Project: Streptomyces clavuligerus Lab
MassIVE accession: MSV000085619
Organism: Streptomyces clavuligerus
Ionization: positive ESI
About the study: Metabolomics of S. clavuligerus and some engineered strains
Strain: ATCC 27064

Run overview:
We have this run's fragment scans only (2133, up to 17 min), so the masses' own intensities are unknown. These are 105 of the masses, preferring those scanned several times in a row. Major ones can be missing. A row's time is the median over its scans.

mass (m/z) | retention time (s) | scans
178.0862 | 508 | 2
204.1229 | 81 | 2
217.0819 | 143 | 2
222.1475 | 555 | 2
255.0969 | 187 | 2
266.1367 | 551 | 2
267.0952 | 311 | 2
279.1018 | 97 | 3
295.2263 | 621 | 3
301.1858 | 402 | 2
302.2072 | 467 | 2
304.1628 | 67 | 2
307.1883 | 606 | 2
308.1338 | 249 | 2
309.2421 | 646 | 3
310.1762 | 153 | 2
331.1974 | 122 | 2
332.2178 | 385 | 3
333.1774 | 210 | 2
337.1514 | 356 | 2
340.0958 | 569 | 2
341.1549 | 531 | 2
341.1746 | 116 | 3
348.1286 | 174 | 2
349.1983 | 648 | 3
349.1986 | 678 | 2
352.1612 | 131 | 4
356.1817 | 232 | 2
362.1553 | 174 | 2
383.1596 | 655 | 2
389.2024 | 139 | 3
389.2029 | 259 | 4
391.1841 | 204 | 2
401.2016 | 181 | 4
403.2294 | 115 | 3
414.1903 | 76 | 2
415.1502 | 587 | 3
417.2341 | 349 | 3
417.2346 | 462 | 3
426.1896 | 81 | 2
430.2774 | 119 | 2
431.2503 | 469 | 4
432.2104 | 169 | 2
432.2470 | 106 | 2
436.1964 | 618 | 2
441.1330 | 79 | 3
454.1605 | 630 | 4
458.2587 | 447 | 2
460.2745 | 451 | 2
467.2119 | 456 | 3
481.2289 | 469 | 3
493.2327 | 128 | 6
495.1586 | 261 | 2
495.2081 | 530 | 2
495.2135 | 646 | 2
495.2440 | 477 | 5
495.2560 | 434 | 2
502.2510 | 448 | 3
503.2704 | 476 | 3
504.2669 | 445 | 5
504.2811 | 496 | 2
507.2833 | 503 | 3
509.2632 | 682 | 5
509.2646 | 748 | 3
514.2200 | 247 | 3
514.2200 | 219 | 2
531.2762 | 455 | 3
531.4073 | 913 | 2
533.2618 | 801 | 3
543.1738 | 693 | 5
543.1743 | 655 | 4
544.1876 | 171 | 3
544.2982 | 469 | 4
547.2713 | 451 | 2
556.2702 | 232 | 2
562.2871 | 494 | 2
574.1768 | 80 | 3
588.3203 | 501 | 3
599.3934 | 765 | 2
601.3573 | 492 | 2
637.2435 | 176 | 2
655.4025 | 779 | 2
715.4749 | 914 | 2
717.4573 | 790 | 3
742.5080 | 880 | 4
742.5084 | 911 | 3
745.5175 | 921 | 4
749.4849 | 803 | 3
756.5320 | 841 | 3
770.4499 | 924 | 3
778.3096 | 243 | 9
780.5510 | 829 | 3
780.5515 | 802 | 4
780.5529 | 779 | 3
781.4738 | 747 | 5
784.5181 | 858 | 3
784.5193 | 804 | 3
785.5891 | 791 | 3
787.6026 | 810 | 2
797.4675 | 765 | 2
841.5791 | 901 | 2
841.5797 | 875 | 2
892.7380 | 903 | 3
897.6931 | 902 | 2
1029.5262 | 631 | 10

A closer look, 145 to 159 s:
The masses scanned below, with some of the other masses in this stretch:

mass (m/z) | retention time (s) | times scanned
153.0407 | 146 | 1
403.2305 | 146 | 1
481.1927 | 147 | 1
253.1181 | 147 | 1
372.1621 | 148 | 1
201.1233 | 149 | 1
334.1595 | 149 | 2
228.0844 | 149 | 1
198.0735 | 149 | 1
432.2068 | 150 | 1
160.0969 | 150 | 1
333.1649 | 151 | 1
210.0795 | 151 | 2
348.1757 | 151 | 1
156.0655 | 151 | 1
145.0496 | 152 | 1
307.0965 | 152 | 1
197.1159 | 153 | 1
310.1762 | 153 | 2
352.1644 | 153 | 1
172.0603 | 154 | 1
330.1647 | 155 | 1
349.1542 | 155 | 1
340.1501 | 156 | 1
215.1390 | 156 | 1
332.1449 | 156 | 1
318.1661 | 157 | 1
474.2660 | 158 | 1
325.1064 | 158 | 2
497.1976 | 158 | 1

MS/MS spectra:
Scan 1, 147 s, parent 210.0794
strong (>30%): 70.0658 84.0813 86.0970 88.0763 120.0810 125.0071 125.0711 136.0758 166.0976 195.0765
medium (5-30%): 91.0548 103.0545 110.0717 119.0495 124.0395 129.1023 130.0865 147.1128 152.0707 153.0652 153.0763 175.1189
Ion formula probably C7H16NO4S+. This spectrum alone may not be enough to confirm it.

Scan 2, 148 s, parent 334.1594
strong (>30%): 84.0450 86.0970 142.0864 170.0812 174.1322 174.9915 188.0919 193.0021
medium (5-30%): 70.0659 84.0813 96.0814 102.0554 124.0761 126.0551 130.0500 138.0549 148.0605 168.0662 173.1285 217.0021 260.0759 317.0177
Ion formula probably C13H24N3O7+.
Peak formulas, by exact mass:
m/z 188.0919 C8H14NO4+
m/z 173.1285 C8H17N2O2+
m/z 170.0812 C8H12NO3+
m/z 168.0662 C8H10NO3+
m/z 148.0605 C5H10NO4+
m/z 142.0864 C7H12NO2+
m/z 138.0549 C7H8NO2+
m/z 130.0500 C5H8NO3+
m/z 126.0551 C6H8NO2+
m/z 124.0761 C7H10NO+
m/z 102.0554 C4H8NO2+
m/z 96.0814 C6H10N+
m/z 86.0970 C5H12N+
m/z 84.0813 C5H10N+
m/z 84.0450 C4H6NO+
m/z 70.0659 C4H8N+

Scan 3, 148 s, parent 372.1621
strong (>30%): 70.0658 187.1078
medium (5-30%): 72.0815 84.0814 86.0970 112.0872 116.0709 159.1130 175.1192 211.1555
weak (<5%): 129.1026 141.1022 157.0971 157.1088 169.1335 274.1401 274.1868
Low-mass fragments fit 159.1130 C7H15N2O2+, 116.0709 C5H10NO2+, 112.0872 C5H10N3+, 86.0970 C5H12N+, 84.0814 C5H10N+.

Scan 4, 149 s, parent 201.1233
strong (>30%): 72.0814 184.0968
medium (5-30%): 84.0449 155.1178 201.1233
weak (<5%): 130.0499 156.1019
Ion C9H17N2O3+, likely [M+H]+ of C9H16N2O3; structure open. Class: Carboxylic acids and derivatives.
Structure candidates for C9H16N2O3 [M+H]+, most likely first:
2-amino-5-oxo-5-pyrrolidin-1-ylpentanoic acid, NC(CCC(=O)N1CCCC1)C(=O)O (in silico) (0.19)
none of these (0.81)
Peak formulas, by exact mass:
m/z 201.1233 C9H17N2O3+ (precursor)
m/z 184.0968 C9H14NO3+ (loss of NH3)
m/z 155.1178 C8H15N2O+ (loss of CH2O2)
m/z 130.0499 C5H8NO3+ (loss of C4H9N)
m/z 84.0449 C4H6NO+
m/z 72.0814 C4H10N+

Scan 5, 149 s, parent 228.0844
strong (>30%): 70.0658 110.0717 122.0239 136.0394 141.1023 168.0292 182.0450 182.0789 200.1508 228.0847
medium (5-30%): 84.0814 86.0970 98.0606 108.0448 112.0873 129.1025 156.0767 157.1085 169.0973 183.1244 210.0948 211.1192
Ion formula probably C8H15NNaO5+. Another ion of the same compound would help confirm this.

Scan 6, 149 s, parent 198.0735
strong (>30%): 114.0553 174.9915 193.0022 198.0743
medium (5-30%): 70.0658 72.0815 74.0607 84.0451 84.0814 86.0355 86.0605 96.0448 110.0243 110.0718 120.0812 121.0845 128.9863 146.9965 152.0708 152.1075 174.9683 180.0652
Ion formula C7H13NNaO4+; adduct and structure open. Another ion of the same compound would help confirm this.

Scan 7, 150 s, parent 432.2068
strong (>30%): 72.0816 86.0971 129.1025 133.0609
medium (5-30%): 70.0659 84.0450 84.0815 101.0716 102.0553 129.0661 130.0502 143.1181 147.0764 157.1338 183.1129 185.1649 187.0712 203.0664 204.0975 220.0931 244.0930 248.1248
Low-mass fragments fit 157.1338 C8H17N2O+, 147.0764 C5H11N2O3+, 143.1181 C7H15N2O+, 130.0502 C5H8NO3+, 129.1025 C6H13N2O+, 129.0661 C5H9N2O2+, 102.0553 C4H8NO2+, 101.0716 C4H9N2O+, 86.0971 C5H12N+, 84.0450 C4H6NO+. Often a marker: 86.0971 (leucine or isoleucine immonium), 84.0450 (glutamate or glutamine fragment); isomers are possible.

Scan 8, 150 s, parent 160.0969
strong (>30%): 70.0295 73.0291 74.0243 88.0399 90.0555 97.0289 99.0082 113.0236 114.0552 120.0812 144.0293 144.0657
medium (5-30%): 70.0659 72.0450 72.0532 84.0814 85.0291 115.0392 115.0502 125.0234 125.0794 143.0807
Ion C7H14NO3+, likely [M+H]+ of C7H13NO3; structure open.
Peak formulas, by exact mass:
m/z 144.0657 C6H10NO3+ (loss of CH4)
m/z 115.0392 C5H7O3+ (loss of C2H7N)
m/z 114.0552 C5H8NO2+ (loss of C2H6O)
m/z 97.0289 C5H5O2+
m/z 90.0555 C3H8NO2+ (loss of C4H6O)
m/z 88.0399 C3H6NO2+ (loss of C4H8O)
m/z 85.0291 C4H5O2+ (loss of C3H9NO)
m/z 84.0814 C5H10N+ (loss of C2H4O3)
m/z 74.0243 C2H4NO2+ (loss of C5H10O)
m/z 73.0291 C3H5O2+ (loss of C4H9NO)
m/z 72.0450 C3H6NO+ (loss of C4H8O2)
m/z 70.0659 C4H8N+ (loss of C3H6O3)
m/z 70.0295 C3H4NO+ (loss of C4H10O2)

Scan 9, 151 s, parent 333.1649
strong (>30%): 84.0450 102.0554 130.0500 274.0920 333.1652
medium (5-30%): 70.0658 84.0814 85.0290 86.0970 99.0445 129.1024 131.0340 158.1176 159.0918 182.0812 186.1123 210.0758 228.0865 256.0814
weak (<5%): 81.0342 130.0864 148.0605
Precursor loses C3H9N to 274.0920. Low-mass fragments fit 159.0918 C10H11N2+, 158.1176 C8H16NO2+, 131.0340 C5H7O4+, 130.0500 C5H8NO3+, 129.1024 C6H13N2O+, 102.0554 C4H8NO2+, 99.0445 C5H7O2+, 86.0970 C5H12N+, 85.0290 C4H5O2+, 84.0814 C5H10N+, 84.0450 C4H6NO+. Often a marker: 84.0450 (glutamate or glutamine fragment); isomers are possible.

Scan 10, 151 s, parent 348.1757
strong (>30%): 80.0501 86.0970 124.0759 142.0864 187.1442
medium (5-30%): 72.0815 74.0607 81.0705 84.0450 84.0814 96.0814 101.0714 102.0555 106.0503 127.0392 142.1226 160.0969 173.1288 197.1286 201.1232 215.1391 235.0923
Ion formula probably C14H26N3O7+. Another ion of the same compound would help confirm this.
Peak formulas, by exact mass:
m/z 235.0923 C8H15N2O6+
m/z 215.1391 C10H19N2O3+
m/z 201.1232 C9H17N2O3+
m/z 197.1286 C10H17N2O2+
m/z 187.1442 C9H19N2O2+
m/z 173.1288 C8H17N2O2+
m/z 160.0969 C7H14NO3+
m/z 142.1226 C8H16NO+
m/z 142.0864 C7H12NO2+
m/z 127.0392 C6H7O3+
m/z 124.0759 C7H10NO+
m/z 106.0503 C3H8NO3+
m/z 102.0555 C4H8NO2+
m/z 101.0714 C4H9N2O+
m/z 96.0814 C6H10N+
m/z 86.0970 C5H12N+
m/z 84.0814 C5H10N+
m/z 84.0450 C4H6NO+
m/z 81.0705 C6H9+
m/z 80.0501 C5H6N+
m/z 74.0607 C3H8NO+
m/z 72.0815 C4H10N+

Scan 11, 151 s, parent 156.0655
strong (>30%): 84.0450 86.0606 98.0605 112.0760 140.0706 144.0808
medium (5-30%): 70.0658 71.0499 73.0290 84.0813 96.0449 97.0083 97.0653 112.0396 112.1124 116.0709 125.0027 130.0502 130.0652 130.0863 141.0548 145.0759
Ion formula C7H10NO3+; adduct and structure open.
Peak formulas, by exact mass:
m/z 130.0502 C5H8NO3+ (loss of C2H2)
m/z 112.0760 C6H10NO+ (loss of CO2)
m/z 112.0396 C5H6NO2+ (loss of C2H4O)
m/z 98.0605 C5H8NO+ (loss of C2H2O2)
m/z 97.0653 C6H9O+ (loss of CHNO2)
m/z 96.0449 C5H6NO+ (loss of C2H4O2)
m/z 86.0606 C4H8NO+ (loss of C3H2O2)
m/z 84.0813 C5H10N+ (loss of C2O3)
m/z 84.0450 C4H6NO+ (loss of C3H4O2)
m/z 73.0290 C3H5O2+ (loss of C4H5NO)
m/z 71.0499 C4H7O+ (loss of C3H3NO2)
m/z 70.0658 C4H8N+ (loss of C3H2O3)

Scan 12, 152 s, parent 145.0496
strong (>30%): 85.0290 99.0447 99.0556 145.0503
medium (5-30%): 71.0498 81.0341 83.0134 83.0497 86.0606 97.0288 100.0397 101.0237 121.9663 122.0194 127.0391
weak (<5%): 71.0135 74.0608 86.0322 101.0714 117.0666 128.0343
Ion formula C6H9O4+; adduct and structure open.
Peak formulas, by exact mass:
m/z 145.0503 C6H9O4+ (precursor)
m/z 127.0391 C6H7O3+ (loss of H2O)
m/z 101.0237 C4H5O3+ (loss of C2H4O)
m/z 99.0447 C5H7O2+ (loss of CH2O2)
m/z 97.0288 C5H5O2+ (loss of CH4O2)
m/z 85.0290 C4H5O2+ (loss of C2H4O2)
m/z 83.0497 C5H7O+ (loss of CH2O3)
m/z 83.0134 C4H3O2+ (loss of C2H6O2)
m/z 81.0341 C5H5O+ (loss of CH2O2 + H2O)
m/z 71.0498 C4H7O+ (loss of C2H2O3)
m/z 71.0135 C3H3O2+ (loss of C3H6O2)

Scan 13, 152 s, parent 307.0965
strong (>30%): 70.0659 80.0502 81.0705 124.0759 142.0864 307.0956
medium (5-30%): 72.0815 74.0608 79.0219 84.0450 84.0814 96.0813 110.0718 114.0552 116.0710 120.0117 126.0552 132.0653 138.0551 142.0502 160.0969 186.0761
Low-mass fragments fit 160.0969 C7H14NO3+, 142.0864 C7H12NO2+, 142.0502 C6H8NO3+, 138.0551 C7H8NO2+, 132.0653 C5H10NO3+, 126.0552 C6H8NO2+, 124.0759 C7H10NO+, 116.0710 C5H10NO2+, 114.0552 C5H8NO2+, 110.0718 C5H8N3+, 96.0813 C6H10N+, 84.0814 C5H10N+, 84.0450 C4H6NO+, 81.0705 C6H9+. Often a marker: 84.0814 (lysine or pipecolate immonium), 84.0450 (glutamate or glutamine fragment); isomers are possible.

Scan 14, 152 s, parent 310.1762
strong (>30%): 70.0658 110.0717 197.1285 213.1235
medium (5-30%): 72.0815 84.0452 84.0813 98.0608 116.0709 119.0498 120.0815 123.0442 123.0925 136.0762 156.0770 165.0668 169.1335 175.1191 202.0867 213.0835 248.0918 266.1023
Ion C15H24N3O4+, likely [M+H]+ of C15H23N3O4; structure open.
Peak formulas, by exact mass:
m/z 213.1235 C10H17N2O3+ (loss of C5H7NO)
m/z 202.0867 C12H12NO2+
m/z 197.1285 C10H17N2O2+
m/z 169.1335 C9H17N2O+
m/z 165.0668 C8H9N2O2+
m/z 156.0770 C6H10N3O2+
m/z 136.0762 C8H10NO+
m/z 123.0925 C7H11N2+
m/z 123.0442 C7H7O2+
m/z 120.0815 C8H10N+
m/z 119.0498 C8H7O+
m/z 116.0709 C5H10NO2+
m/z 110.0717 C5H8N3+
m/z 98.0608 C5H8NO+
m/z 84.0813 C5H10N+
m/z 84.0452 C4H6NO+
m/z 72.0815 C4H10N+
m/z 70.0658 C4H8N+

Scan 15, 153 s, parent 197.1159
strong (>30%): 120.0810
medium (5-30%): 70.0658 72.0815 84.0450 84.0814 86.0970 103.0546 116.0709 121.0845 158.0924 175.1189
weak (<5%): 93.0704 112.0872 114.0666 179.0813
Low-mass fragments fit 158.0924 C6H12N3O2+, 120.0810 C8H10N+, 86.0970 C5H12N+. Often a marker: 120.0810 (phenylalanine immonium); isomers are possible.

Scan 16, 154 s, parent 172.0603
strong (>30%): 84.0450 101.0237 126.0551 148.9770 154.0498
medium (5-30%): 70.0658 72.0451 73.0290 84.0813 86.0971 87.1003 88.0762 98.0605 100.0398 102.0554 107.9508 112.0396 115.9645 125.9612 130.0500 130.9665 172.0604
Ion formula C7H10NO4+; adduct and structure open.
Peak formulas, by exact mass:
m/z 172.0604 C7H10NO4+ (precursor)
m/z 154.0498 C7H8NO3+ (loss of H2O)
m/z 130.0500 C5H8NO3+ (loss of C2H2O)
m/z 126.0551 C6H8NO2+ (loss of CH2O2)
m/z 112.0396 C5H6NO2+ (loss of C2H4O2)
m/z 102.0554 C4H8NO2+ (loss of C3H2O2)
m/z 101.0237 C4H5O3+ (loss of C3H5NO)
m/z 100.0398 C4H6NO2+ (loss of C3H4O2)
m/z 98.0605 C5H8NO+ (loss of C2H2O3)
m/z 88.0762 C4H10NO+ (loss of C3O3)
m/z 84.0813 C5H10N+ (loss of C2O4)
m/z 84.0450 C4H6NO+ (loss of C3H4O3)
m/z 73.0290 C3H5O2+ (loss of C4H5NO2)
m/z 72.0451 C3H6NO+
m/z 70.0658 C4H8N+

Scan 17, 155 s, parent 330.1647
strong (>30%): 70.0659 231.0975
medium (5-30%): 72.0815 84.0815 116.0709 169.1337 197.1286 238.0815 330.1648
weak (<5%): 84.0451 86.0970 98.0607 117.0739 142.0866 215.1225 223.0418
Ion C14H24N3O6+, likely [M+H]+ of C14H23N3O6; structure open.
Structure candidates for C14H23N3O6 [M+H]+, most likely first:
Val-Pro-Asp, CC(C)C(N)C(=O)N1CCCC1C(=O)NC(CC(=O)O)C(=O)O (0.43)
none of these (0.57)
Peak formulas, by exact mass:
m/z 330.1648 C14H24N3O6+ (precursor)
m/z 231.0975 C9H15N2O5+ (loss of C5H9NO)
m/z 197.1286 C10H17N2O2+
m/z 169.1337 C9H17N2O+
m/z 116.0709 C5H10NO2+
m/z 86.0970 C5H12N+
m/z 84.0815 C5H10N+
m/z 72.0815 C4H10N+
m/z 70.0659 C4H8N+

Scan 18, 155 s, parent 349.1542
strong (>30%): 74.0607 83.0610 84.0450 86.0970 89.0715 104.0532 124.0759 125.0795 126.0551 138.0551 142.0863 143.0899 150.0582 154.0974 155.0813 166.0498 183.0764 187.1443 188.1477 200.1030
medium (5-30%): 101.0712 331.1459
Tentatively Gln-Ala-Met, CSCCC(NC(=O)C(C)NC(=O)C(N)CCC(N)=O)C(=O)O or a related isomer (C13H24N4O5S, [M+H]+).
Structure candidates for C13H24N4O5S [M+H]+, most likely first:
Gln-Ala-Met, CSCCC(NC(=O)C(C)NC(=O)C(N)CCC(N)=O)C(=O)O (0.39)
Ala-Gln-Met, CSCCC(NC(=O)C(CCC(N)=O)NC(=O)C(C)N)C(=O)O (0.09)
none of these (0.52)
Peak formulas, by exact mass:
m/z 200.1030 C8H14N3O3+
m/z 188.1477 C10H22NS+
m/z 187.1443 C9H19N2O2+
m/z 183.0764 C8H11N2O3+
m/z 166.0498 C8H8NO3+
m/z 155.0813 C7H11N2O2+
m/z 154.0974 C7H12N3O+
m/z 150.0582 C5H12NO2S+
m/z 143.0899 C8H15S+
m/z 142.0863 C7H12NO2+
m/z 138.0551 C7H8NO2+
m/z 126.0551 C6H8NO2+
m/z 124.0759 C7H10NO+
m/z 104.0532 C4H10NS+
m/z 101.0712 C4H9N2O+
m/z 89.0715 C3H9N2O+
m/z 86.0970 C5H12N+
m/z 84.0450 C4H6NO+
m/z 83.0610 C4H7N2+
m/z 74.0607 C3H8NO+

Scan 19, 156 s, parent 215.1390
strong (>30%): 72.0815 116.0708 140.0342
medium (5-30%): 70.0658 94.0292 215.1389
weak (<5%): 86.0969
Likely Valylproline, CC(C)C(N)C(=O)N1CCCC1C(=O)O or a close isomer (C10H18N2O3, [M+H]+).
Peak formulas, by exact mass:
m/z 215.1389 C10H19N2O3+ (precursor)
m/z 116.0708 C5H10NO2+ (loss of C5H9NO)
m/z 94.0292 C5H4NO+
m/z 86.0969 C5H12N+
m/z 72.0815 C4H10N+
m/z 70.0658 C4H8N+

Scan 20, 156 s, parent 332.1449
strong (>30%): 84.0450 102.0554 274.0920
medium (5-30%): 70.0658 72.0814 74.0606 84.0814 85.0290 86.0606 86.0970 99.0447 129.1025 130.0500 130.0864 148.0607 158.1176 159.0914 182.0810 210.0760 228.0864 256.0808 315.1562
Ion formula probably C13H22N3O7+.
Peak formulas, by exact mass:
m/z 274.0920 C11H16NO7+ (loss of C2H6N2)
m/z 228.0864 C10H14NO5+
m/z 210.0760 C10H12NO4+
m/z 182.0810 C9H12NO3+
m/z 159.0914 C10H11N2+
m/z 158.1176 C8H16NO2+
m/z 148.0607 C5H10NO4+
m/z 130.0864 C6H12NO2+
m/z 130.0500 C5H8NO3+
m/z 129.1025 C6H13N2O+
m/z 102.0554 C4H8NO2+
m/z 99.0447 C5H7O2+
m/z 86.0970 C5H12N+
m/z 86.0606 C4H8NO+
m/z 85.0290 C4H5O2+
m/z 84.0814 C5H10N+
m/z 84.0450 C4H6NO+
m/z 74.0606 C3H8NO+
m/z 72.0814 C4H10N+
m/z 70.0658 C4H8N+

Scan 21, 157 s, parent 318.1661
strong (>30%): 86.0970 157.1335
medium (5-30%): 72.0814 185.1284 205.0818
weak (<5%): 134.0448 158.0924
Ion C13H24N3O6+, likely [M+H]+ of C13H23N3O6; structure open.
Peak formulas, by exact mass:
m/z 205.0818 C7H13N2O5+
m/z 185.1284 C9H17N2O2+
m/z 158.0924 C6H12N3O2+
m/z 157.1335 C8H17N2O+
m/z 86.0970 C5H12N+
m/z 72.0814 C4H10N+

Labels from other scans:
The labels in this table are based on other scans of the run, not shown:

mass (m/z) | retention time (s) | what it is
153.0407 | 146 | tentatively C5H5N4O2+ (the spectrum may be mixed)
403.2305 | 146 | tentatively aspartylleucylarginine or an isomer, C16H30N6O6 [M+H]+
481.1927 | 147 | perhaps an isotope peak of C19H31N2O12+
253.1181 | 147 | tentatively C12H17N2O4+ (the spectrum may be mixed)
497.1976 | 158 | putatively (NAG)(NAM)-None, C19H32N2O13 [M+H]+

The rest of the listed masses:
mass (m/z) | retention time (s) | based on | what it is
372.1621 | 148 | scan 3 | unassigned
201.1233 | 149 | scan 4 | probably C9H16N2O3 [M+H]+
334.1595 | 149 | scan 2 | tentatively C13H24N3O7+
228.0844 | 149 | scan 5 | tentatively C8H15NNaO5+
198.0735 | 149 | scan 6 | probably C7H13NNaO4+
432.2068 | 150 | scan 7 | unassigned
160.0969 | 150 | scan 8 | probably C7H13NO3 [M+H]+
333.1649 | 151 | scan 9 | unassigned
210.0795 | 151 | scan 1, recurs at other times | tentatively C7H16NO4S+ (perhaps background, or a peak's tail)
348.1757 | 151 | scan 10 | tentatively C14H26N3O7+
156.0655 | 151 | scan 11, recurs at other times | C7H10NO3+ (perhaps background, or a peak's tail)
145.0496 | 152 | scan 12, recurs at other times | C6H9O4+ (perhaps background, or a peak's tail)
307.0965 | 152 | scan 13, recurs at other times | unassigned (perhaps background, or a peak's tail)
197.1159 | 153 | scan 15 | unassigned
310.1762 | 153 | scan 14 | probably C15H23N3O4 [M+H]+
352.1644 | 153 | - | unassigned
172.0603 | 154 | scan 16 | C7H10NO4+
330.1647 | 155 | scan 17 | probably C14H23N3O6 [M+H]+
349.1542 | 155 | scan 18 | tentatively Gln-Ala-Met or an isomer, C13H24N4O5S [M+H]+
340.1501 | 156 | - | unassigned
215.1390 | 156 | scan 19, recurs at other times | likely Valylproline or an isomer, C10H18N2O3 [M+H]+ (perhaps background, or a peak's tail)
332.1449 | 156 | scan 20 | tentatively C13H22N3O7+
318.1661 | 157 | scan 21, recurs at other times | probably C13H23N3O6 [M+H]+ (perhaps background, or a peak's tail)
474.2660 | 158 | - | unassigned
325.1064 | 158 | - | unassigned